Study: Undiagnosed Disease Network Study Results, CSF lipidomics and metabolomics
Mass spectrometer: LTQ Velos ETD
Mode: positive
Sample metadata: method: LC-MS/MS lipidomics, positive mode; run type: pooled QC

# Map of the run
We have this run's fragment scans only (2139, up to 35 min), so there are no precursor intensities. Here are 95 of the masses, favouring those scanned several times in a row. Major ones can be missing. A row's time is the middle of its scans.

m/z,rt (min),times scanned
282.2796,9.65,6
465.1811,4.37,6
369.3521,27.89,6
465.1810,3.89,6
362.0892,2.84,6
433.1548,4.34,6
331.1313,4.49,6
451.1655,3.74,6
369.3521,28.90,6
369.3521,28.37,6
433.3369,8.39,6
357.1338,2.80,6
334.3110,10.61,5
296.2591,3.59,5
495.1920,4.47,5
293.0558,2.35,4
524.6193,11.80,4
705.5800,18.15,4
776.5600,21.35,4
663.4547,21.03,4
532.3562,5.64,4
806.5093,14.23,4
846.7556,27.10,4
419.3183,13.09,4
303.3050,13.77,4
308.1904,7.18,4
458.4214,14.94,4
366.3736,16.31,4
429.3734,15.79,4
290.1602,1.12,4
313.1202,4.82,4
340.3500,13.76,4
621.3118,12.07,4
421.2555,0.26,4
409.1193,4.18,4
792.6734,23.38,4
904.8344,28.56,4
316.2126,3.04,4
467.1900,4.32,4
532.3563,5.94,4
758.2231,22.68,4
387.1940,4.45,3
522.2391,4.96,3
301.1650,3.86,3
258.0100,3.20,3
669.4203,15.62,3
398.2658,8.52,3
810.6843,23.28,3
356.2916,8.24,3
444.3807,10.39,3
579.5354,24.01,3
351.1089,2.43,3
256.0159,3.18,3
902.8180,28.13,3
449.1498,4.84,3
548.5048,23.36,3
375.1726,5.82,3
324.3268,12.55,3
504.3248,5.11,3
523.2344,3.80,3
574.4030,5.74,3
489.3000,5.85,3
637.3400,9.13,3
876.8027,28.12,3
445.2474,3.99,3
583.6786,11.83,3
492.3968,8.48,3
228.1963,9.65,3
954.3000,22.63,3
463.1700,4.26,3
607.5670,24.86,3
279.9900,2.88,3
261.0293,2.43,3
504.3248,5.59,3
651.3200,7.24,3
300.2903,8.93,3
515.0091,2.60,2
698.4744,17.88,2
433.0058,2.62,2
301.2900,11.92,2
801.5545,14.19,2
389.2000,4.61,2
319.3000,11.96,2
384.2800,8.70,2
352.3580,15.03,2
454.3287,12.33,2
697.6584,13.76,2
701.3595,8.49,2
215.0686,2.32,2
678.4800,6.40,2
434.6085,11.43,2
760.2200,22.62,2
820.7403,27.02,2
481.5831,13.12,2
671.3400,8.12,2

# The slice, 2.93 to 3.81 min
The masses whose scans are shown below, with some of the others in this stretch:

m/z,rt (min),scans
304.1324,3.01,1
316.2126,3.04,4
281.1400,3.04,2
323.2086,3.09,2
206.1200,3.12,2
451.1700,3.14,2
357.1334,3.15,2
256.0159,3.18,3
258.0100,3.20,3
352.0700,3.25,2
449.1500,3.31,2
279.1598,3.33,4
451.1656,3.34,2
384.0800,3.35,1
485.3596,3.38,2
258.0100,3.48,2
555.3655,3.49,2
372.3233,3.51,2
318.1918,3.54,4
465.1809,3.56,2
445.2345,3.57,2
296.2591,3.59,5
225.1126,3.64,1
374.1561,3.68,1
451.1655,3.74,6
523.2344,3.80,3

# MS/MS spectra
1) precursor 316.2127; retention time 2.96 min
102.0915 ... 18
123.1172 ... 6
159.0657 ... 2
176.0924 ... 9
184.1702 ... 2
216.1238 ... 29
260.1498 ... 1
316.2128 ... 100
[M+H]+ of C16H29NO5; best candidate, uncertain: COC(=O)CCC(=O)OCCN1C(C)(C)CC(O)CC1(C)C.
Ranked candidates for C16H29NO5 [M+H]+: COC(=O)CCC(=O)OCCN1C(C)(C)CC(O)CC1(C)C, p=63%; C=C(CC(=O)OC)OOCCN1C(C)(C)CC(O)CC1(C)C, p=6%; COC(=O)CCC(=O)OCCN1C(C)(C)CCC(O)C1(C)C, p=3%; none of these, p=28%

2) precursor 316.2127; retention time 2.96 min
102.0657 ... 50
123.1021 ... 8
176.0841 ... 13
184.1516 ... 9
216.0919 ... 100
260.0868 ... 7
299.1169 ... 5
The ion is C16H30NO5+. A better scan would help confirm this. Much of the strong signal is not assigned to this ion.

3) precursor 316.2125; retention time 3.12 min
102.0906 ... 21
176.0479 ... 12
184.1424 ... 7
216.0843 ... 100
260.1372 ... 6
The ion is C16H30NO5+. A better scan would help confirm this. Much of the strong signal is not assigned to this ion.

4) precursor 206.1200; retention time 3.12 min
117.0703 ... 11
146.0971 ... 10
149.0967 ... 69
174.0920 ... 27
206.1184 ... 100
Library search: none. No confident formula. Low-mass fragments fit 149.0967 C10H13O+, 146.0971 C10H12N+.

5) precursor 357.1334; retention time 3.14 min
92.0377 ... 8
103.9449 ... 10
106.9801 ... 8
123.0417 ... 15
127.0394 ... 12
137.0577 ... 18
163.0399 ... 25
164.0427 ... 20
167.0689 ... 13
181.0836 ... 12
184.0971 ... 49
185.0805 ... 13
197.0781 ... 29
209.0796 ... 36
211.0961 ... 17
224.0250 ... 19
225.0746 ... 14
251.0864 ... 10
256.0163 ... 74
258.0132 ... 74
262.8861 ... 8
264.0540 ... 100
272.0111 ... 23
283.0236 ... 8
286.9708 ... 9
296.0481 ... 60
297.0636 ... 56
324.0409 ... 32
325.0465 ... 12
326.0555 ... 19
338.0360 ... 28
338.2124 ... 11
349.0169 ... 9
Tentative composition C12H25N2O8S+. A better scan would help confirm this.

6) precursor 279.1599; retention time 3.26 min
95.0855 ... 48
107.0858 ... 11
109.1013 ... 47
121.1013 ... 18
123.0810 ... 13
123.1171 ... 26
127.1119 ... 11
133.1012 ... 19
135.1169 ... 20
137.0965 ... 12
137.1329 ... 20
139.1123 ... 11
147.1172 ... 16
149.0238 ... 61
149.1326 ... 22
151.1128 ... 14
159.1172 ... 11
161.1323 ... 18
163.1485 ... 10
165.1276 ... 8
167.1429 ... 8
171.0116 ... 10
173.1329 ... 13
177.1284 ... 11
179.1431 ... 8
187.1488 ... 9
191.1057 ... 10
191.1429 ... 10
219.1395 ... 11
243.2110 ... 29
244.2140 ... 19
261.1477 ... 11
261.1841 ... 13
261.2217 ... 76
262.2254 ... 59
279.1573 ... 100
The ion is C16H23O4+.

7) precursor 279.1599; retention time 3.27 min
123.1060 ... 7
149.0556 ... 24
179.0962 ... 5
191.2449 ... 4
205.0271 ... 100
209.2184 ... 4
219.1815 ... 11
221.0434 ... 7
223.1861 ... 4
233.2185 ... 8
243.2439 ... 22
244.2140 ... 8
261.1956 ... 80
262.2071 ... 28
The ion is C16H23O4+. A better scan would help confirm this. Much of the strong signal is not assigned to this ion.

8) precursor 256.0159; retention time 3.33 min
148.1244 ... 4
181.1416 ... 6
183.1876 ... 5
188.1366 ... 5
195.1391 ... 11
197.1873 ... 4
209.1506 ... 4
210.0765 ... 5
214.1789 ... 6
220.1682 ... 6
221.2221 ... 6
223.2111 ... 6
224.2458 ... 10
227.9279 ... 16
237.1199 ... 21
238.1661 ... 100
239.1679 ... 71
Tentative composition C9H8Cl2N5+.

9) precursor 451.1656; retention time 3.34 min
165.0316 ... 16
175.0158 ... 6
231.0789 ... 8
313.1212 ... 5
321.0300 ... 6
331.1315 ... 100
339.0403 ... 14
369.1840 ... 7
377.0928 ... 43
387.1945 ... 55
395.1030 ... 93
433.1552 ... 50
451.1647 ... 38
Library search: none. Tentative formulas, best first: C19H33O8P2+ 0.55; C24H29NaO5P+ 0.09. Top candidate: [M+H]+ of C19H32O8P2. Precursor loses H2O to 433.1552, C4H8 to 395.1030.

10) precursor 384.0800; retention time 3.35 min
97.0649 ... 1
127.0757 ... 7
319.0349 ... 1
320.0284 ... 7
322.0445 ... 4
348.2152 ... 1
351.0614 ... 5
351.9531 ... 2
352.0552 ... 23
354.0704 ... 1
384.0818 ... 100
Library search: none. No confident formula. Precursor loses CH4O to 352.0552. Low-mass fragments fit 127.0757 C7H11O2+.

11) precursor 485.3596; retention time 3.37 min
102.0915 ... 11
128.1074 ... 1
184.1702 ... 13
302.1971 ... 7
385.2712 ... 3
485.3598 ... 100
C26H49N2O6+; most likely C26H48N2O6 as [M+H]+. No structure assigned. Likely class: Piperidines.
Ranked candidates for C26H48N2O6 [M+H]+: CC1(C)CC(OC(=O)CCC(=O)OC2CC(C)(C)N(CCO)C(C)(C)C2)CC(C)(C)N1CCO, p=49%; CCON1C(C)(C)CC(OC(=O)CCC(=O)OC2CC(C)(C)N(OCC)C(C)(C)C2)CC1(C)C, p=5%; none of these, p=46%

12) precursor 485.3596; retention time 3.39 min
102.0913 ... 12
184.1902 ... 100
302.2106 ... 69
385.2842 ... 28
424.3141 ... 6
C26H49N2O6+; most likely C26H48N2O6 as [M+H]+. No structure assigned. A better scan would help confirm this.
Ranked candidates for C26H48N2O6 [M+H]+: CC1(C)CC(OC(=O)CCC(=O)OC2CC(C)(C)N(CCO)C(C)(C)C2)CC(C)(C)N1CCO, p=44%; CCON1C(C)(C)CC(OC(=O)CCC(=O)OC2CC(C)(C)N(OCC)C(C)(C)C2)CC1(C)C, p=5%; none of these, p=51%

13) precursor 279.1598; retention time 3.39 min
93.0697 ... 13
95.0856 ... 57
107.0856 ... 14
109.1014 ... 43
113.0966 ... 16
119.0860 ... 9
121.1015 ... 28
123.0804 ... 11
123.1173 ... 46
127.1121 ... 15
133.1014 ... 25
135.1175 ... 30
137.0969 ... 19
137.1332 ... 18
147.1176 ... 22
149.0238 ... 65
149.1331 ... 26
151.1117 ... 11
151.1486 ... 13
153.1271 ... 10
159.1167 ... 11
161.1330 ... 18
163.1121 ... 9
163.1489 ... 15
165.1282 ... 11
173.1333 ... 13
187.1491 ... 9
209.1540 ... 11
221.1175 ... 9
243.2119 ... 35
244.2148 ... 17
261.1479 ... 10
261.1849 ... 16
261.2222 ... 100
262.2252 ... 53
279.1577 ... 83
C16H23O4+; most likely C16H22O4 as [M+H]+. No structure assigned. Likely class: Benzene and substituted derivatives.
Ranked candidates for C16H22O4 [M+H]+: Dibutyl phthalate, CCCCOC(=O)c1ccccc1C(=O)OCCCC, p=14%; Diisobutyl phthalate, CC(C)COC(=O)c1ccccc1C(=O)OCC(C)C, p=11%; MEHP, CCCCC(CC)COC(=O)c1ccccc1C(=O)O, p=4%; Octyl hydrogen phthalate, CCCCCCCCOC(=O)c1ccccc1C(=O)O, p=3%; none of these, p=68%

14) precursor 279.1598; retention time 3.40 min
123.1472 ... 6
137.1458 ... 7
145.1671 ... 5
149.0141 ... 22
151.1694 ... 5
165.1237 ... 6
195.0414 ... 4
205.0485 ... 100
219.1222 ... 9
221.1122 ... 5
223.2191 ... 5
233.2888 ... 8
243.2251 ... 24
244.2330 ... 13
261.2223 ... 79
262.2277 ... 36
The ion is C16H23O4+. A better scan would help confirm this. Much of the strong signal is not assigned to this ion.

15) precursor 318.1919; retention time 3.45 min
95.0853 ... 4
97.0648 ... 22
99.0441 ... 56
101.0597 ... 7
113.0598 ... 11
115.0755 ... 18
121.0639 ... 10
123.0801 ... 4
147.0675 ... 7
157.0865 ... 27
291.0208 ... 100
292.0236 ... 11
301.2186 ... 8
C15H28NO6+; most likely C15H24O6 as [M+NH4]+. No structure assigned. A better scan would help confirm this.

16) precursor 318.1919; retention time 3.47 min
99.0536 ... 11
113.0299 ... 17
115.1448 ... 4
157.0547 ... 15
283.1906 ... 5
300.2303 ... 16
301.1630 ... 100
Tentative composition C15H28NO6+. A better scan would help confirm this.

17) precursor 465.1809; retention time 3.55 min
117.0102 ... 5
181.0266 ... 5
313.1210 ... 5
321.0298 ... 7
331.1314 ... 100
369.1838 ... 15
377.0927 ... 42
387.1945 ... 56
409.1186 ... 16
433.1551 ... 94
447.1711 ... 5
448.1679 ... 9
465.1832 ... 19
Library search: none. Tentative formulas, best first: C20H35O8P2+ 0.67. Top candidate: [M+H]+ of C20H34O8P2. If C20H35O8P2+: fragment formulas: 433.1551 C19H31O7P2+, 409.1186 C16H27O8P2+, 377.0927 C15H23O7P2+, 369.1838 C19H30O5P+, 321.0298 C11H15O7P2+, 313.1210 C15H22O5P+. Precursor loses CH4O to 433.1551, C4H8 to 409.1186.

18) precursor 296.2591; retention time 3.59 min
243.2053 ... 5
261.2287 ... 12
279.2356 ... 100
The ion is C18H34NO2+. A better scan would help confirm this.

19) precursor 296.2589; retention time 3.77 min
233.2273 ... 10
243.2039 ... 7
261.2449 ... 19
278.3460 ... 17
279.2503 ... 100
The ion is C18H34NO2+. A better scan would help confirm this. Much of the strong signal is not assigned to this ion.

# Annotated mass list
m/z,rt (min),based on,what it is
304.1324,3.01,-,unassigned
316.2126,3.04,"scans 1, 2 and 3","tentatively COC(=O)CCC(=O)OCCN1C(C)(C)CC(O)CC1(C)C, C16H29NO5 [M+H]+, usually a lab contaminant"
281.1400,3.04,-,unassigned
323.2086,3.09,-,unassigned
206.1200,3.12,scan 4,unassigned
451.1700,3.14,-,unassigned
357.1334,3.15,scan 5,tentatively C12H25N2O8S+
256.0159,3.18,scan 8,tentatively C9H8Cl2N5+
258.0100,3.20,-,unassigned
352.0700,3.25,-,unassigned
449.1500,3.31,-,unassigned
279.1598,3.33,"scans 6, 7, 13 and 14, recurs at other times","probably C16H22O4 [M+H]+ (perhaps background, or a peak's tail)"
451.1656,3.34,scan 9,unassigned
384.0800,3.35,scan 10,unassigned
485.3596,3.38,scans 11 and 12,probably C26H48N2O6 [M+H]+
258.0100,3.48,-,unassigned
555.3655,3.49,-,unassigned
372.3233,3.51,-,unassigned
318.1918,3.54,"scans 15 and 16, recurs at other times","probably C15H24O6 [M+NH4]+ (perhaps background, or a peak's tail)"
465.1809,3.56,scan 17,unassigned
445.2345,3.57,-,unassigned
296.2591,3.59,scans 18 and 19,probably C18H34NO2+
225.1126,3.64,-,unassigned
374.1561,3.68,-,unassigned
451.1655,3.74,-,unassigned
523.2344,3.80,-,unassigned